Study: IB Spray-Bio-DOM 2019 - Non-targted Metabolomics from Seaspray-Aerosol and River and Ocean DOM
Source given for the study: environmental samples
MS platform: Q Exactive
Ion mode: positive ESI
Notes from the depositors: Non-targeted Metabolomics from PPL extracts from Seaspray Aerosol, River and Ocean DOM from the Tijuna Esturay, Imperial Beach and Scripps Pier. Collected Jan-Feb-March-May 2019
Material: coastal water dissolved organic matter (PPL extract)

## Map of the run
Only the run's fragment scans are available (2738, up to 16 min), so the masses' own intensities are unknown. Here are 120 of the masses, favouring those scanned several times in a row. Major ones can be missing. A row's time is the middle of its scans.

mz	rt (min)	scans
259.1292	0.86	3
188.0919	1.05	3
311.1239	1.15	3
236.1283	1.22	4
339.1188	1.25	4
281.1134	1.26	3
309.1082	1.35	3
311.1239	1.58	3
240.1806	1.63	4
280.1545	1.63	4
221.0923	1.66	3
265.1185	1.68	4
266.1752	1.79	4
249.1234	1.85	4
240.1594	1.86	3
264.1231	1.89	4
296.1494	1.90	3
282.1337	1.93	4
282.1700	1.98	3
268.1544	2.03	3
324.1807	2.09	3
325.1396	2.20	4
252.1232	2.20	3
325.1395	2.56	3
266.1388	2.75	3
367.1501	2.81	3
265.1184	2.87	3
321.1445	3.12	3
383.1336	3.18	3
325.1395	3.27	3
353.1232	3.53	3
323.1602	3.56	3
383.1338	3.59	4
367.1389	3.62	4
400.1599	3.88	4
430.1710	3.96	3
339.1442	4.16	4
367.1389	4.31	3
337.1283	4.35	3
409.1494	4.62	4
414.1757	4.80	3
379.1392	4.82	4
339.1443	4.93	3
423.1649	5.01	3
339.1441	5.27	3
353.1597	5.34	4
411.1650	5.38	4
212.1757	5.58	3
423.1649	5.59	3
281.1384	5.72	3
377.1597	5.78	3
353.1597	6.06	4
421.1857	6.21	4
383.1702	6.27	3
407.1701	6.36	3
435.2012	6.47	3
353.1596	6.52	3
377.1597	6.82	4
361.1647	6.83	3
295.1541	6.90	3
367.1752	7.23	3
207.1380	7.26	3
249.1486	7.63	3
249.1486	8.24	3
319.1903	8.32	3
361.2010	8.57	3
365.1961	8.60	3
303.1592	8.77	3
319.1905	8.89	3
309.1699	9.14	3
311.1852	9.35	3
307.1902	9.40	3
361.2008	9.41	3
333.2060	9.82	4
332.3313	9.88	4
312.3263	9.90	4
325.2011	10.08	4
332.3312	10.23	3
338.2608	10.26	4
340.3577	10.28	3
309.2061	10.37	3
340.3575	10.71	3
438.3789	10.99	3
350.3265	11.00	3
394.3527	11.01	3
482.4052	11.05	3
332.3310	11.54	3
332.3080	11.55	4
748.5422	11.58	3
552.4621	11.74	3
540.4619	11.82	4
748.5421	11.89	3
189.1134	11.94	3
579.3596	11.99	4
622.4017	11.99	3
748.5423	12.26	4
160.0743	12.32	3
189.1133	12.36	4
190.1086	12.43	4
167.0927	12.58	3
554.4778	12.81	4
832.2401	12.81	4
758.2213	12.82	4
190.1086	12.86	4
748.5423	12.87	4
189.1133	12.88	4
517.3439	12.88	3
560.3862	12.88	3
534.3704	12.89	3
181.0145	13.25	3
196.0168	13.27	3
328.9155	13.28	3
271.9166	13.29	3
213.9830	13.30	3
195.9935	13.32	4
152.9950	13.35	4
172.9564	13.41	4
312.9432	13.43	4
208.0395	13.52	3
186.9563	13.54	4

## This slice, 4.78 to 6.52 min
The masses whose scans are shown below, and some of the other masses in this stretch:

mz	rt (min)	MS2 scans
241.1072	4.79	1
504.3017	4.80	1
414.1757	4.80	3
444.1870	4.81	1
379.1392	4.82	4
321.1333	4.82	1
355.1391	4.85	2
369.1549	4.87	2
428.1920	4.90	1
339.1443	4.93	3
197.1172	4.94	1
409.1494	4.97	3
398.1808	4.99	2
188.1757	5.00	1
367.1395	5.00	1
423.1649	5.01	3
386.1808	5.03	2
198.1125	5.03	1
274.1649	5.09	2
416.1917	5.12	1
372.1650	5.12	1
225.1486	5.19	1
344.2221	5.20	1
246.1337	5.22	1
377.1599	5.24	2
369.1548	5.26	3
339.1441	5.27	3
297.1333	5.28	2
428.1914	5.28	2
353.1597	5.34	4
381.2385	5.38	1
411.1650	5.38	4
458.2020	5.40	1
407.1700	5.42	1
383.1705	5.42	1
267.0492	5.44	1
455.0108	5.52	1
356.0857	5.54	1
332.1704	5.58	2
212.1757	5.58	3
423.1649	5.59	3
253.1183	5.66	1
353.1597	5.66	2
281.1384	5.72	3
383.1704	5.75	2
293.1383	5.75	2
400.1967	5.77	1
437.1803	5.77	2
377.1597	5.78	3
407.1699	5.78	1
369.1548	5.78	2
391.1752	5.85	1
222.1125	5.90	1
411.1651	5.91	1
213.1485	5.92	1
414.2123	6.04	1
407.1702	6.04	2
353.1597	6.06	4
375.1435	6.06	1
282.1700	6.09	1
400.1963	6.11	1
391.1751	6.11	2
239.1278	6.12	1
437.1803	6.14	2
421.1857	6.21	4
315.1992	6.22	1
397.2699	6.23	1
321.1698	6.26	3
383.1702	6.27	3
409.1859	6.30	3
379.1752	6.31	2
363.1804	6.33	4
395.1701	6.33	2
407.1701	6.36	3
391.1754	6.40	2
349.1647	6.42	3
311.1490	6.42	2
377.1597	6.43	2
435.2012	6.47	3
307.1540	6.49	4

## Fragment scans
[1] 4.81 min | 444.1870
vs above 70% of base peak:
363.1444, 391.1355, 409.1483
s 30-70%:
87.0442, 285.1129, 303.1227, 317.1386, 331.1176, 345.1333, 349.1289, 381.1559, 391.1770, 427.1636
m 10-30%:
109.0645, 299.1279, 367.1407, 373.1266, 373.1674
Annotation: Likely formula C20H26O10 ([M+NH4]+, ion C20H30NO10+).
Fragment ions: m/z 87.0442 C4H7O2+ | m/z 109.0645 C7H9O+ | m/z 285.1129 C17H17O4+ | m/z 299.1279 C18H19O4+ | m/z 303.1227 C17H19O5+ | m/z 317.1386 C18H21O5+ | m/z 331.1176 C18H19O6+ | m/z 345.1333 C19H21O6+ | m/z 349.1289 C18H21O7+ | m/z 363.1444 C19H23O7+ | m/z 409.1483 C20H25O9+ loss of H2O + NH3

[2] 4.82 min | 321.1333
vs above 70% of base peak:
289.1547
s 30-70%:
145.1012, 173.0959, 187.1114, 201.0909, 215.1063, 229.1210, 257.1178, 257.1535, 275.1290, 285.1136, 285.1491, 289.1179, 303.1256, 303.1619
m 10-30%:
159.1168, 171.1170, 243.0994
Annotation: Precursor loses CH2O2 to 275.1290, CH2O2 + H2O to 257.1178, C6H8O6 to 145.1012. Small ions: 171.1170 C13H15+, 159.1168 C12H15+, 145.1012 C11H13+. Formula: undetermined. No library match.

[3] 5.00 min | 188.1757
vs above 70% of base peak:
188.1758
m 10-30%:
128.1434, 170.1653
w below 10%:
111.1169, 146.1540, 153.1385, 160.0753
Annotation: Likely formula C9H21N3O ([M+H]+, ion C9H22N3O+). Likely class: Organonitrogen compounds.
Fragment ions: m/z 111.1169 C8H15+ loss of CH7N3O | m/z 128.1434 C8H18N+ loss of CH4N2O | m/z 146.1540 C8H20NO+ loss of CH2N2 | m/z 170.1653 C9H20N3+ loss of H2O | m/z 188.1758 C9H22N3O+ precursor

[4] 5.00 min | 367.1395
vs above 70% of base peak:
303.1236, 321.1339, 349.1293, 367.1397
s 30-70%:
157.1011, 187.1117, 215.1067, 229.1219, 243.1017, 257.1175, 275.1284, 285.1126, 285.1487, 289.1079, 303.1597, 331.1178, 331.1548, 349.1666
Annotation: Likely formula C18H22O8 ([M+H]+, ion C18H23O8+).
Fragment ions: m/z 157.1011 C12H13+ | m/z 187.1117 C13H15O+ | m/z 215.1067 C14H15O2+ | m/z 229.1219 C15H17O2+ | m/z 243.1017 C15H15O3+ | m/z 257.1175 C16H17O3+ | m/z 275.1284 C16H19O4+ loss of C2H4O4 | m/z 285.1126 C17H17O4+ | m/z 289.1079 C16H17O5+ loss of C2H6O3 | m/z 303.1236 C17H19O5+ loss of CH2O2 + H2O | m/z 321.1339 C17H21O6+ loss of CH2O2 | m/z 331.1178 C18H19O6+ loss of 2 H2O | m/z 349.1293 C18H21O7+ loss of H2O | m/z 367.1397 C18H23O8+ precursor

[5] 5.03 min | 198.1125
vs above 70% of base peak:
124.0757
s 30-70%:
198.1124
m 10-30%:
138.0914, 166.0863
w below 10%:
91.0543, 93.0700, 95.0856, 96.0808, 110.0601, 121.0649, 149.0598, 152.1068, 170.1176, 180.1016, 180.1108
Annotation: Likely formula C10H15NO3 ([M+H]+, ion C10H16NO3+).
Fragment ions: m/z 124.0757 C7H10NO+ loss of C3H6O2 | m/z 138.0914 C8H12NO+ loss of C2H4O2 | m/z 152.1068 C9H14NO+ loss of CH2O2 | m/z 166.0863 C9H12NO2+ loss of CH4O | m/z 198.1124 C10H16NO3+ precursor

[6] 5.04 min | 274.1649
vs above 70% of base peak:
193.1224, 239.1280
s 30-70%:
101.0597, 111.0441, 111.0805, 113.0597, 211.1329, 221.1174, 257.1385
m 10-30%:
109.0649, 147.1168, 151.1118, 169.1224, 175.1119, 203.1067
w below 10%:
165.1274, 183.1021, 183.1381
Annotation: Likely formula C13H20O5 ([M+NH4]+, ion C13H24NO5+).
Ranked candidates for C13H20O5 [M+NH4]+: CC1CC(C)(C2OC(=O)C(C)C(O)C2C)OC1=O: 0.37 | CC(=O)C1(C)CC2(O)CC(C)(C(C)=O)OC2(C)O1: 0.08 | none of these: 0.55
Fragment ions: m/z 101.0597 C5H9O2+ | m/z 109.0649 C7H9O+ | m/z 111.0441 C6H7O2+ | m/z 111.0805 C7H11O+ | m/z 113.0597 C6H9O2+ | m/z 147.1168 C11H15+ | m/z 151.1118 C10H15O+ | m/z 165.1274 C11H17O+ | m/z 169.1224 C10H17O2+ | m/z 175.1119 C12H15O+ | m/z 183.1021 C10H15O3+ loss of C3H9NO2 | m/z 183.1381 C11H19O2+ loss of C2H5NO3 | m/z 193.1224 C12H17O2+ | m/z 203.1067 C13H15O2+ | m/z 211.1329 C12H19O3+ loss of CH5NO2 | m/z 221.1174 C13H17O3+ loss of 2 H2O + NH3 | m/z 239.1280 C13H19O4+ loss of H2O + NH3 | m/z 257.1385 C13H21O5+ loss of NH3

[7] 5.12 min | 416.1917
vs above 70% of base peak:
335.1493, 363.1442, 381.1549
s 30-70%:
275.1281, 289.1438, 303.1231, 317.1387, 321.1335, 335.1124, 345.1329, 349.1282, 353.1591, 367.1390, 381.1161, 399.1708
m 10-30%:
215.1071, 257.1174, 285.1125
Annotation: Likely formula C19H26O9 ([M+NH4]+, ion C19H30NO9+).
Fragment ions: m/z 215.1071 C14H15O2+ | m/z 257.1174 C16H17O3+ | m/z 275.1281 C16H19O4+ | m/z 285.1125 C17H17O4+ | m/z 289.1438 C17H21O4+ | m/z 303.1231 C17H19O5+ | m/z 317.1387 C18H21O5+ | m/z 321.1335 C17H21O6+ | m/z 335.1124 C17H19O7+ | m/z 335.1493 C18H23O6+ | m/z 345.1329 C19H21O6+ | m/z 349.1282 C18H21O7+ | m/z 353.1591 C18H25O7+ loss of CH5NO2 | m/z 363.1442 C19H23O7+ loss of 2 H2O + NH3 | m/z 367.1390 C18H23O8+ | m/z 381.1549 C19H25O8+ loss of H2O + NH3

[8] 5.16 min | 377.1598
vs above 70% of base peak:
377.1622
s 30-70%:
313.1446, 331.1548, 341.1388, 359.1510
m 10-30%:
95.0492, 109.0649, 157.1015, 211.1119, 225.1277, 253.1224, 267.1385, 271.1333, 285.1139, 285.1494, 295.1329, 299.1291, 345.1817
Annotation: Precursor loses 2 H2O to 341.1388, CH2O2 to 331.1548, CH2O2 + H2O to 313.1446. Small ions: 157.1015 C12H13+, 109.0649 C7H9O+, 95.0492 C6H7O+. Ranked ion formulas (unconfirmed): C21H21N4O3+ 0.15. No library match.

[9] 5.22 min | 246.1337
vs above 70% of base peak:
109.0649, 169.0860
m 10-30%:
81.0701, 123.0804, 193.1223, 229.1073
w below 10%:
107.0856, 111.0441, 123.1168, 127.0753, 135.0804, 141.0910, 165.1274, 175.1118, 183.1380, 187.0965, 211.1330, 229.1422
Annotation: Likely formula C11H16O5 ([M+NH4]+, ion C11H20NO5+).
Fragment ions: m/z 81.0701 C6H9+ | m/z 107.0856 C8H11+ | m/z 109.0649 C7H9O+ | m/z 111.0441 C6H7O2+ | m/z 123.0804 C8H11O+ | m/z 123.1168 C9H15+ | m/z 127.0753 C7H11O2+ | m/z 135.0804 C9H11O+ | m/z 141.0910 C8H13O2+ | m/z 169.0860 C9H13O3+ loss of C2H7NO2 | m/z 187.0965 C9H15O4+ loss of C2H5NO | m/z 229.1073 C11H17O5+ loss of NH3

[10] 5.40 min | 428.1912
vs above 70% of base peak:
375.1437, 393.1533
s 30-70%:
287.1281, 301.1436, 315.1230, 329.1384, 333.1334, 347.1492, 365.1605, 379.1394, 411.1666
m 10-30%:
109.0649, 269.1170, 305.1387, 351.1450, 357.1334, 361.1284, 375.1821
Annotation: Likely formula C20H26O9 ([M+NH4]+, ion C20H30NO9+).
Fragment ions: m/z 109.0649 C7H9O+ | m/z 269.1170 C17H17O3+ | m/z 287.1281 C17H19O4+ | m/z 301.1436 C18H21O4+ | m/z 305.1387 C17H21O5+ | m/z 315.1230 C18H19O5+ | m/z 329.1384 C19H21O5+ | m/z 333.1334 C18H21O6+ | m/z 347.1492 C19H23O6+ | m/z 351.1450 C18H23O7+ loss of C2H7NO2 | m/z 357.1334 C20H21O6+ | m/z 361.1284 C19H21O7+ | m/z 365.1605 C19H25O7+ loss of CH5NO2 | m/z 375.1437 C20H23O7+ loss of 2 H2O + NH3 | m/z 379.1394 C19H23O8+

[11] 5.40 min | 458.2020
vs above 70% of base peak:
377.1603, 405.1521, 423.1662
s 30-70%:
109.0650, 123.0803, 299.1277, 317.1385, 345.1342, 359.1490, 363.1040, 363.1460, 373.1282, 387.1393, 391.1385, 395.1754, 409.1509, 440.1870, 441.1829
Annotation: Likely formula C21H28O10 ([M+NH4]+, ion C21H32NO10+).
Fragment ions: m/z 109.0650 C7H9O+ | m/z 123.0803 C8H11O+ | m/z 299.1277 C18H19O4+ | m/z 317.1385 C18H21O5+ | m/z 345.1342 C19H21O6+ | m/z 359.1490 C20H23O6+ | m/z 373.1282 C20H21O7+ | m/z 377.1603 C20H25O7+ | m/z 391.1385 C20H23O8+ | m/z 423.1662 C21H27O9+ loss of H2O + NH3

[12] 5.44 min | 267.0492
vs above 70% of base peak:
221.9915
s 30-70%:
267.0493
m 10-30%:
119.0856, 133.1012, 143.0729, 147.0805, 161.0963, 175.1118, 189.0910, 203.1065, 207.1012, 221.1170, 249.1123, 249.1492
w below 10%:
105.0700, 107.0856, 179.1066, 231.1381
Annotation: Likely formula C12H15BrN2 ([M+H]+, ion C12H16BrN2+). Likely class: Indoles and derivatives.
Fragment ions: m/z 105.0700 C8H9+ | m/z 107.0856 C8H11+ | m/z 119.0856 C9H11+ | m/z 133.1012 C10H13+ | m/z 143.0729 C10H9N+• | m/z 221.9915 C10H9BrN+ loss of C2H7N | m/z 267.0493 C12H16BrN2+ precursor

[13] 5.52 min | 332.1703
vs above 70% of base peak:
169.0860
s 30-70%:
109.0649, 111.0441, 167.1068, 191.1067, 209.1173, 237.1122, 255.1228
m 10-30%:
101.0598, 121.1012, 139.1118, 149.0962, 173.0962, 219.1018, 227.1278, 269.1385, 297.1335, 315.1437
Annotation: Likely formula C15H22O7 ([M+NH4]+, ion C15H26NO7+).
Fragment ions: m/z 101.0598 C5H9O2+ | m/z 109.0649 C7H9O+ | m/z 111.0441 C6H7O2+ | m/z 121.1012 C9H13+ | m/z 139.1118 C9H15O+ | m/z 149.0962 C10H13O+ | m/z 167.1068 C10H15O2+ | m/z 169.0860 C9H13O3+ | m/z 173.0962 C12H13O+ | m/z 191.1067 C12H15O2+ | m/z 209.1173 C12H17O3+ | m/z 219.1018 C13H15O3+ | m/z 227.1278 C12H19O4+ | m/z 237.1122 C13H17O4+ | m/z 255.1228 C13H19O5+ loss of C2H7NO2 | m/z 269.1385 C14H21O5+ loss of CH5NO2 | m/z 297.1335 C15H21O6+ loss of H2O + NH3 | m/z 315.1437 C15H23O7+ loss of NH3

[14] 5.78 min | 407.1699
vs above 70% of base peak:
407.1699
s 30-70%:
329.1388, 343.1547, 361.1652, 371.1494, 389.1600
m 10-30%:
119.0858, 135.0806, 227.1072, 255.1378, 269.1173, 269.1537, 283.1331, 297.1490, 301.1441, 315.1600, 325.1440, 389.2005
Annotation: Likely formula C21H26O8 ([M+H]+, ion C21H27O8+).
Fragment ions: m/z 119.0858 C9H11+ | m/z 135.0806 C9H11O+ | m/z 227.1072 C15H15O2+ | m/z 255.1378 C17H19O2+ | m/z 269.1173 C17H17O3+ | m/z 269.1537 C18H21O2+ | m/z 283.1331 C18H19O3+ | m/z 297.1490 C19H21O3+ | m/z 301.1441 C18H21O4+ | m/z 315.1600 C19H23O4+ loss of C2H4O4 | m/z 325.1440 C20H21O4+ | m/z 329.1388 C19H21O5+ loss of C2H6O3 | m/z 343.1547 C20H23O5+ loss of CH2O2 + H2O | m/z 361.1652 C20H25O6+ loss of CH2O2 | m/z 371.1494 C21H23O6+ loss of 2 H2O | m/z 389.1600 C21H25O7+ loss of H2O | m/z 407.1699 C21H27O8+ precursor

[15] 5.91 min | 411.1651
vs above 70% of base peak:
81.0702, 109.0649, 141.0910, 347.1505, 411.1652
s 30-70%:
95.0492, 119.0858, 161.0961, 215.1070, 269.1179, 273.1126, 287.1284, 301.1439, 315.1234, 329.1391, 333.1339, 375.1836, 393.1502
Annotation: Likely formula C20H26O9 ([M+H]+, ion C20H27O9+).
Fragment ions: m/z 81.0702 C6H9+ | m/z 95.0492 C6H7O+ | m/z 109.0649 C7H9O+ | m/z 119.0858 C9H11+ | m/z 141.0910 C8H13O2+ | m/z 161.0961 C11H13O+ | m/z 215.1070 C14H15O2+ | m/z 269.1179 C17H17O3+ | m/z 273.1126 C16H17O4+ | m/z 287.1284 C17H19O4+ | m/z 301.1439 C18H21O4+ | m/z 315.1234 C18H19O5+ | m/z 329.1391 C19H21O5+ | m/z 333.1339 C18H21O6+ loss of C2H6O3 | m/z 411.1652 C20H27O9+ precursor

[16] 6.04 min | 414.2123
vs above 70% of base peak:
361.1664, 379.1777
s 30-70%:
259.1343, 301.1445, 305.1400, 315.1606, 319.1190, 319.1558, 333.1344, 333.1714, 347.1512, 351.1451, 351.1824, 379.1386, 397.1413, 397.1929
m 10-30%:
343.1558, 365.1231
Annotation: The ion is C20H32NO8+. This scan alone may not settle the call.

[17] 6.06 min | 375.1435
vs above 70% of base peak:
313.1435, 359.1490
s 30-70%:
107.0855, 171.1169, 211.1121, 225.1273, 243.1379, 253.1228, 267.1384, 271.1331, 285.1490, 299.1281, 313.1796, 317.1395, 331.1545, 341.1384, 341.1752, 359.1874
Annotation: Tentative composition C20H23O7+.
Fragment ions: m/z 107.0855 C8H11+ | m/z 171.1169 C13H15+ | m/z 211.1121 C15H15O+ | m/z 225.1273 C16H17O+ | m/z 243.1379 C16H19O2+ | m/z 253.1228 C17H17O2+ | m/z 267.1384 C18H19O2+ | m/z 271.1331 C17H19O3+ | m/z 285.1490 C18H21O3+ loss of C2H2O4 | m/z 299.1281 C18H19O4+ loss of C2H4O3 | m/z 313.1435 C19H21O4+ loss of CH2O3 | m/z 331.1545 C19H23O5+ loss of CO2

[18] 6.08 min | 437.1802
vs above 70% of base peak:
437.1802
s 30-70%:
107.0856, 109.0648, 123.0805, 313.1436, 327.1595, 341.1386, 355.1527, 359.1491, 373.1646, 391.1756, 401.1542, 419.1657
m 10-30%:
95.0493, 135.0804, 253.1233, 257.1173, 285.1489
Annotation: Likely formula C22H28O9 ([M+H]+, ion C22H29O9+).
Ranked candidates for C22H28O9 [M+H]+: holocanthone, CC(=O)OC1C(=O)OC2CC3C(C)=CC(=O)C(O)C3(C)C3C4(O)OCC23C1C(C)C4O: 0.20 | none of these: 0.80
Fragment ions: m/z 95.0493 C6H7O+ | m/z 107.0856 C8H11+ | m/z 109.0648 C7H9O+ | m/z 123.0805 C8H11O+ | m/z 135.0804 C9H11O+ | m/z 253.1233 C17H17O2+ | m/z 257.1173 C16H17O3+ | m/z 285.1489 C18H21O3+ | m/z 313.1436 C19H21O4+ | m/z 327.1595 C20H23O4+ | m/z 341.1386 C20H21O5+ | m/z 359.1491 C20H23O6+ loss of C2H6O3 | m/z 373.1646 C21H25O6+ loss of CH2O2 + H2O | m/z 391.1756 C21H27O7+ loss of CH2O2 | m/z 437.1802 C22H29O9+ precursor

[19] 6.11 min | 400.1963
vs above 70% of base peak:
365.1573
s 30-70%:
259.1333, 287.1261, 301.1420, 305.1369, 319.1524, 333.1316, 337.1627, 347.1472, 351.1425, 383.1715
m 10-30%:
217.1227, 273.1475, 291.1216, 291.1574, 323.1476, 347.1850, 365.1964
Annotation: The ion is C19H30NO8+. This scan alone may not settle the call.

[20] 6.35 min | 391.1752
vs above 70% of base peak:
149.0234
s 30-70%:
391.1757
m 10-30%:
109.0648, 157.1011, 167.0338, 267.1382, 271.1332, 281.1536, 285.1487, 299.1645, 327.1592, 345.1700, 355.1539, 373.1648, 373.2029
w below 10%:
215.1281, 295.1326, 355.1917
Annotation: The ion is C21H27O7+.
Fragment ions: m/z 109.0648 C7H9O+ | m/z 149.0234 C8H5O3+ | m/z 157.1011 C12H13+ | m/z 167.0338 C8H7O4+ | m/z 215.1281 C11H19O4+ | m/z 267.1382 C18H19O2+ | m/z 271.1332 C17H19O3+ | m/z 281.1536 C19H21O2+ | m/z 285.1487 C18H21O3+ | m/z 295.1326 C19H19O3+ | m/z 299.1645 C19H23O3+ loss of C2H4O4 | m/z 327.1592 C20H23O4+ loss of CH2O2 + H2O | m/z 345.1700 C20H25O5+ loss of CH2O2 | m/z 355.1539 C21H23O5+ loss of 2 H2O | m/z 373.1648 C21H25O6+ loss of H2O | m/z 391.1757 C21H27O7+ precursor

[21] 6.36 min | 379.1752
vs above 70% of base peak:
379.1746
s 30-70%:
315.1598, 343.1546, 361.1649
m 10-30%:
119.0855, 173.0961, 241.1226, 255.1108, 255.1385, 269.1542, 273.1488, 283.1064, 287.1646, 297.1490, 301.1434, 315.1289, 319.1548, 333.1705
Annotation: Likely formula C20H26O7 ([M+H]+, ion C20H27O7+).
Fragment ions: m/z 119.0855 C9H11+ | m/z 173.0961 C12H13O+ | m/z 241.1226 C16H17O2+ | m/z 255.1385 C17H19O2+ | m/z 269.1542 C18H21O2+ | m/z 273.1488 C17H21O3+ | m/z 287.1646 C18H23O3+ loss of C2H4O4 | m/z 297.1490 C19H21O3+ | m/z 301.1434 C18H21O4+ loss of C2H6O3 | m/z 315.1598 C19H23O4+ loss of CH2O2 + H2O | m/z 319.1548 C18H23O5+ loss of C2H4O2 | m/z 333.1705 C19H25O5+ loss of CH2O2 | m/z 343.1546 C20H23O5+ loss of 2 H2O | m/z 361.1649 C20H25O6+ loss of H2O | m/z 379.1746 C20H27O7+ precursor

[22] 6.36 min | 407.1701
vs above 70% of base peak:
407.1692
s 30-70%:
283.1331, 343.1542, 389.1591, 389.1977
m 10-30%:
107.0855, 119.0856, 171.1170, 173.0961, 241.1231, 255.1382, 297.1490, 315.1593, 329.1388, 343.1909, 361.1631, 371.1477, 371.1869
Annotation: Likely formula C21H26O8 ([M+H]+, ion C21H27O8+).
Fragment ions: m/z 107.0855 C8H11+ | m/z 119.0856 C9H11+ | m/z 171.1170 C13H15+ | m/z 173.0961 C12H13O+ | m/z 241.1231 C16H17O2+ | m/z 255.1382 C17H19O2+ | m/z 283.1331 C18H19O3+ | m/z 297.1490 C19H21O3+ | m/z 315.1593 C19H23O4+ loss of C2H4O4 | m/z 329.1388 C19H21O5+ loss of C2H6O3 | m/z 343.1542 C20H23O5+ loss of CH2O2 + H2O | m/z 389.1591 C21H25O7+ loss of H2O | m/z 407.1692 C21H27O8+ precursor

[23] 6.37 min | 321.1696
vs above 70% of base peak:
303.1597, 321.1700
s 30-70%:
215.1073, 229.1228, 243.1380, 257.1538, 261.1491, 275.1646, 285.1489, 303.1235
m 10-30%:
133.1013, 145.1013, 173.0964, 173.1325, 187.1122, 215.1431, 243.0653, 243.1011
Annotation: Likely formula C18H24O5 ([M+H]+, ion C18H25O5+).
Fragment ions: m/z 133.1013 C10H13+ | m/z 145.1013 C11H13+ | m/z 173.0964 C12H13O+ | m/z 173.1325 C13H17+ | m/z 187.1122 C13H15O+ | m/z 215.1073 C14H15O2+ | m/z 215.1431 C15H19O+ | m/z 229.1228 C15H17O2+ loss of C3H8O3 | m/z 243.1011 C15H15O3+ | m/z 243.1380 C16H19O2+ loss of C2H6O3 | m/z 257.1538 C17H21O2+ loss of CH2O2 + H2O | m/z 261.1491 C16H21O3+ loss of C2H4O2 | m/z 275.1646 C17H23O3+ loss of CH2O2 | m/z 285.1489 C18H21O3+ loss of 2 H2O | m/z 303.1597 C18H23O4+ loss of H2O | m/z 321.1700 C18H25O5+ precursor

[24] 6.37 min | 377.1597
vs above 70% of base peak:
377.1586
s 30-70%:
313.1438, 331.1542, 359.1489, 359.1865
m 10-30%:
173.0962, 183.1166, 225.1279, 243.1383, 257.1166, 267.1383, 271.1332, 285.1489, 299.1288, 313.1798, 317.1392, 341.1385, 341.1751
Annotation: The ion is C20H25O7+.
Fragment ions: m/z 173.0962 C12H13O+ | m/z 183.1166 C14H15+ | m/z 225.1279 C16H17O+ | m/z 243.1383 C16H19O2+ | m/z 257.1166 C16H17O3+ | m/z 267.1383 C18H19O2+ | m/z 271.1332 C17H19O3+ | m/z 285.1489 C18H21O3+ loss of C2H4O4 | m/z 299.1288 C18H19O4+ loss of C2H6O3 | m/z 313.1438 C19H21O4+ loss of CH2O2 + H2O | m/z 317.1392 C18H21O5+ loss of C2H4O2 | m/z 331.1542 C19H23O5+ loss of CH2O2 | m/z 341.1385 C20H21O5+ loss of 2 H2O | m/z 359.1489 C20H23O6+ loss of H2O | m/z 377.1586 C20H25O7+ precursor

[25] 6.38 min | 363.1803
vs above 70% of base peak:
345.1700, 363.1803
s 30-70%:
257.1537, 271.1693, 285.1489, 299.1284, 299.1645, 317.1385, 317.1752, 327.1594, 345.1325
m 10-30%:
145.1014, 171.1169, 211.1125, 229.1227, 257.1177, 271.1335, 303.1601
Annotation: The ion is C20H27O6+.
Fragment ions: m/z 145.1014 C11H13+ | m/z 171.1169 C13H15+ | m/z 211.1125 C15H15O+ | m/z 229.1227 C15H17O2+ | m/z 257.1177 C16H17O3+ | m/z 257.1537 C17H21O2+ | m/z 271.1335 C17H19O3+ loss of C3H8O3 | m/z 271.1693 C18H23O2+ loss of C2H4O4 | m/z 285.1489 C18H21O3+ loss of C2H6O3 | m/z 299.1284 C18H19O4+ | m/z 299.1645 C19H23O3+ loss of CH2O2 + H2O | m/z 303.1601 C18H23O4+ loss of C2H4O2 | m/z 317.1385 C18H21O5+ loss of C2H6O | m/z 317.1752 C19H25O4+ loss of CH2O2 | m/z 327.1594 C20H23O4+ loss of 2 H2O | m/z 345.1700 C20H25O5+ loss of H2O | m/z 363.1803 C20H27O6+ precursor

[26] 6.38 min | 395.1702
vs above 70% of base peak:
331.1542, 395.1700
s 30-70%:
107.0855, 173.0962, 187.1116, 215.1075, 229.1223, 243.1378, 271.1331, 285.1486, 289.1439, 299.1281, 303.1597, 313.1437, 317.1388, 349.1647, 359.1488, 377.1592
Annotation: Likely formula C20H26O8 ([M+H]+, ion C20H27O8+).
Fragment ions: m/z 107.0855 C8H11+ | m/z 173.0962 C12H13O+ | m/z 187.1116 C13H15O+ | m/z 215.1075 C14H15O2+ | m/z 229.1223 C15H17O2+ | m/z 243.1378 C16H19O2+ | m/z 271.1331 C17H19O3+ | m/z 285.1486 C18H21O3+ | m/z 289.1439 C17H21O4+ | m/z 299.1281 C18H19O4+ | m/z 303.1597 C18H23O4+ loss of C2H4O4 | m/z 313.1437 C19H21O4+ | m/z 317.1388 C18H21O5+ loss of C2H6O3 | m/z 331.1542 C19H23O5+ loss of CH2O2 + H2O | m/z 349.1647 C19H25O6+ loss of CH2O2 | m/z 359.1488 C20H23O6+ loss of 2 H2O | m/z 377.1592 C20H25O7+ loss of H2O | m/z 395.1700 C20H27O8+ precursor

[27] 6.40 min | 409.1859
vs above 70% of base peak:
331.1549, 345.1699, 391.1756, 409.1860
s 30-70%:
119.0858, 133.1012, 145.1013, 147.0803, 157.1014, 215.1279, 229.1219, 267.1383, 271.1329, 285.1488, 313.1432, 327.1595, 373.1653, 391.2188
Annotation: Likely formula C21H28O8 ([M+H]+, ion C21H29O8+).
Fragment ions: m/z 119.0858 C9H11+ | m/z 133.1012 C10H13+ | m/z 145.1013 C11H13+ | m/z 147.0803 C10H11O+ | m/z 157.1014 C12H13+ | m/z 215.1279 C11H19O4+ | m/z 229.1219 C15H17O2+ | m/z 267.1383 C18H19O2+ | m/z 271.1329 C17H19O3+ | m/z 285.1488 C18H21O3+ | m/z 313.1432 C19H21O4+ | m/z 327.1595 C20H23O4+ | m/z 331.1549 C19H23O5+ loss of C2H6O3 | m/z 345.1699 C20H25O5+ loss of CH2O2 + H2O | m/z 373.1653 C21H25O6+ loss of 2 H2O | m/z 391.1756 C21H27O7+ loss of H2O | m/z 409.1860 C21H29O8+ precursor

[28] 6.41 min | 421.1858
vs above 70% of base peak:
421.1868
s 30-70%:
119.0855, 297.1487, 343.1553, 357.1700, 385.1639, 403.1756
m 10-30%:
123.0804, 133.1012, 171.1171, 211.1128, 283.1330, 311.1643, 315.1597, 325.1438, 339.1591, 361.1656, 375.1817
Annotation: Likely formula C22H28O8 ([M+H]+, ion C22H29O8+).
Fragment ions: m/z 119.0855 C9H11+ | m/z 123.0804 C8H11O+ | m/z 133.1012 C10H13+ | m/z 171.1171 C13H15+ | m/z 211.1128 C15H15O+ | m/z 283.1330 C18H19O3+ | m/z 297.1487 C19H21O3+ | m/z 311.1643 C20H23O3+ | m/z 315.1597 C19H23O4+ | m/z 325.1438 C20H21O4+ | m/z 339.1591 C21H23O4+ | m/z 357.1700 C21H25O5+ loss of CH2O2 + H2O | m/z 361.1656 C20H25O6+ loss of C2H4O2 | m/z 385.1639 C22H25O6+ loss of 2 H2O | m/z 403.1756 C22H27O7+ loss of H2O | m/z 421.1868 C22H29O8+ precursor

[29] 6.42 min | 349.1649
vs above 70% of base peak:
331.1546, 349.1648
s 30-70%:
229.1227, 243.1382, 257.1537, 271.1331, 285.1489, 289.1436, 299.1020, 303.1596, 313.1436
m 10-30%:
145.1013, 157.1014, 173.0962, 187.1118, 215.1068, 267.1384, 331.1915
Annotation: The ion is C19H25O6+.
Fragment ions: m/z 145.1013 C11H13+ | m/z 157.1014 C12H13+ | m/z 173.0962 C12H13O+ | m/z 187.1118 C13H15O+ | m/z 215.1068 C14H15O2+ | m/z 229.1227 C15H17O2+ | m/z 243.1382 C16H19O2+ | m/z 257.1537 C17H21O2+ loss of C2H4O4 | m/z 267.1384 C18H19O2+ | m/z 271.1331 C17H19O3+ loss of C2H6O3 | m/z 285.1489 C18H21O3+ loss of CH2O2 + H2O | m/z 289.1436 C17H21O4+ loss of C2H4O2 | m/z 303.1596 C18H23O4+ loss of CH2O2 | m/z 313.1436 C19H21O4+ loss of 2 H2O | m/z 331.1546 C19H23O5+ loss of H2O | m/z 349.1648 C19H25O6+ precursor

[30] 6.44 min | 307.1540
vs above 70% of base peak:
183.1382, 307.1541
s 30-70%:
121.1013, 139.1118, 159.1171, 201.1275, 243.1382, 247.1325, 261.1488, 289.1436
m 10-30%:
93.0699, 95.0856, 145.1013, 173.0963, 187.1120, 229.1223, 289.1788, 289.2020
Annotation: The ion is C17H23O5+.
Fragment ions: m/z 93.0699 C7H9+ | m/z 95.0856 C7H11+ | m/z 121.1013 C9H13+ | m/z 139.1118 C9H15O+ | m/z 145.1013 C11H13+ | m/z 159.1171 C12H15+ | m/z 173.0963 C12H13O+ | m/z 183.1382 C11H19O2+ | m/z 187.1120 C13H15O+ | m/z 201.1275 C14H17O+ | m/z 229.1223 C15H17O2+ loss of C2H6O3 | m/z 243.1382 C16H19O2+ loss of CH2O2 + H2O | m/z 247.1325 C15H19O3+ loss of C2H4O2 | m/z 261.1488 C16H21O3+ loss of CH2O2 | m/z 289.1436 C17H21O4+ loss of H2O | m/z 307.1541 C17H23O5+ precursor

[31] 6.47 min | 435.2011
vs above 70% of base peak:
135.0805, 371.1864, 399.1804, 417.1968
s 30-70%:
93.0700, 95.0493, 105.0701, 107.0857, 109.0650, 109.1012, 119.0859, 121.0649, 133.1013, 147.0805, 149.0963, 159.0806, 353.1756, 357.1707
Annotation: Likely formula C23H30O8 ([M+H]+, ion C23H31O8+).
Fragment ions: m/z 93.0700 C7H9+ | m/z 95.0493 C6H7O+ | m/z 105.0701 C8H9+ | m/z 107.0857 C8H11+ | m/z 109.0650 C7H9O+ | m/z 109.1012 C8H13+ | m/z 119.0859 C9H11+ | m/z 121.0649 C8H9O+ | m/z 133.1013 C10H13+ | m/z 135.0805 C9H11O+ | m/z 147.0805 C10H11O+ | m/z 149.0963 C10H13O+ | m/z 159.0806 C11H11O+ | m/z 353.1756 C22H25O4+ | m/z 357.1707 C21H25O5+ loss of C2H6O3 | m/z 371.1864 C22H27O5+ loss of CH2O2 + H2O | m/z 399.1804 C23H27O6+ loss of 2 H2O

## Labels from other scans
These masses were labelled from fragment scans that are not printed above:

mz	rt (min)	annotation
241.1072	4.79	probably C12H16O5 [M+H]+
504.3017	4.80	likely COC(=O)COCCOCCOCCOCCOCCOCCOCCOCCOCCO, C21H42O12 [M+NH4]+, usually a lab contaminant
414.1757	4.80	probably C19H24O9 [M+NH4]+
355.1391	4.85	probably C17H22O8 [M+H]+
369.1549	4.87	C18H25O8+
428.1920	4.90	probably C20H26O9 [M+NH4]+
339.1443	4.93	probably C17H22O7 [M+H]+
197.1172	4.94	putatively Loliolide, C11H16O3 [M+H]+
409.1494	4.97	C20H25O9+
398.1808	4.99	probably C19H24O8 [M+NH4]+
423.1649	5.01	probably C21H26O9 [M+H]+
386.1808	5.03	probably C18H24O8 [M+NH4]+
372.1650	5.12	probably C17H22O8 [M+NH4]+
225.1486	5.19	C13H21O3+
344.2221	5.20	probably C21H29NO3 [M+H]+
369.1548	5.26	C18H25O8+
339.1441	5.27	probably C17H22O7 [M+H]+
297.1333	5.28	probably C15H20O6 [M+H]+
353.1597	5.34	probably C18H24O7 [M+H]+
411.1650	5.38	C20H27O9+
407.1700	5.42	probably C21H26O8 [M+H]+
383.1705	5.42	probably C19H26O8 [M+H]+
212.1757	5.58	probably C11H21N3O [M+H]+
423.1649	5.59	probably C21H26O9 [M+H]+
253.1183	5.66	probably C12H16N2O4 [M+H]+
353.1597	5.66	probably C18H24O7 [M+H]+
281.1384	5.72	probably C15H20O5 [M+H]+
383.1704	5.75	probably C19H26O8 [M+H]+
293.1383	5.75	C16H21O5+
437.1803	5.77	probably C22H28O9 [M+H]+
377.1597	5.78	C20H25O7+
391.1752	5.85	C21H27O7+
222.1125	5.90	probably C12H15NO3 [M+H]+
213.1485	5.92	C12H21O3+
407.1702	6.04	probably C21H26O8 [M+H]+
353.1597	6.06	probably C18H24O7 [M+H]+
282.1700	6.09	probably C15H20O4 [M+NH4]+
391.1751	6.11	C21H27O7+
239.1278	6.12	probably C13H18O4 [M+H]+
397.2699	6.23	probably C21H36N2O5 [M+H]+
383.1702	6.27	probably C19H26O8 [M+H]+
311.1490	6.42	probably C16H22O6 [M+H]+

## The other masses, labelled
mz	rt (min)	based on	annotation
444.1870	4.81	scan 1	probably C20H26O10 [M+NH4]+
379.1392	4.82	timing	probably [M+H-H2O]+ of the molecule that gives 414.1757 (C19H24O9)
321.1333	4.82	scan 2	unknown
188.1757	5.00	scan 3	probably C9H21N3O [M+H]+
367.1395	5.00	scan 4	probably C18H22O8 [M+H]+
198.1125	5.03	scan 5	probably C10H15NO3 [M+H]+
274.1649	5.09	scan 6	probably C13H20O5 [M+NH4]+
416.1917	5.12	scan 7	probably C19H26O9 [M+NH4]+
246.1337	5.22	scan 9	probably C11H16O5 [M+NH4]+
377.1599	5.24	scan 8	unknown
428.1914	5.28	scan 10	probably C20H26O9 [M+NH4]+
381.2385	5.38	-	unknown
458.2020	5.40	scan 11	probably C21H28O10 [M+NH4]+
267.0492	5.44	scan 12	probably C12H15BrN2 [M+H]+
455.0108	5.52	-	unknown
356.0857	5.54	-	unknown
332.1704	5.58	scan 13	probably C15H22O7 [M+NH4]+
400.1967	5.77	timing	probably [M+NH4]+ of the molecule that gives 383.1704 (C19H26O8)
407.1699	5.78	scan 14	probably C21H26O8 [M+H]+
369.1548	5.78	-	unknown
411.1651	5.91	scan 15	probably C20H26O9 [M+H]+
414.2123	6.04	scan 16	probably C20H32NO8+
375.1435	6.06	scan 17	tentatively C20H23O7+
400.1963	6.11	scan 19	probably C19H30NO8+
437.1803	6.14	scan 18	probably C22H28O9 [M+H]+
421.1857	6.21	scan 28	probably C22H28O8 [M+H]+
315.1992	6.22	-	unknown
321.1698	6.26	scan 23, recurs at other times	probably C18H24O5 [M+H]+ (perhaps background, or a peak's tail)
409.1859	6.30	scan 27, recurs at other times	probably C21H28O8 [M+H]+ (perhaps background, or a peak's tail)
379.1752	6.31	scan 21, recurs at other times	probably C20H26O7 [M+H]+ (perhaps background, or a peak's tail)
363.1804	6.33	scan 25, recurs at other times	C20H27O6+ (perhaps background, or a peak's tail)
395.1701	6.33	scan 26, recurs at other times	probably C20H26O8 [M+H]+ (perhaps background, or a peak's tail)
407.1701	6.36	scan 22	probably C21H26O8 [M+H]+
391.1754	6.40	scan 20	C21H27O7+
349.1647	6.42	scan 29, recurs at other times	C19H25O6+ (perhaps background, or a peak's tail)
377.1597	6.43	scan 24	C20H25O7+
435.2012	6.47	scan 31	probably C23H30O8 [M+H]+
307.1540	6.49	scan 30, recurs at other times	C17H23O5+ (perhaps background, or a peak's tail)

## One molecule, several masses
- At 4.80 min, 2 masses probably come from one molecule, C19H24O9: 414.1757 [M+NH4]+ and 379.1392 [M+H-H2O]+.
- At 5.75 min, 2 masses probably come from one molecule, C19H26O8: 383.1704 [M+H]+ and 400.1967 [M+NH4]+.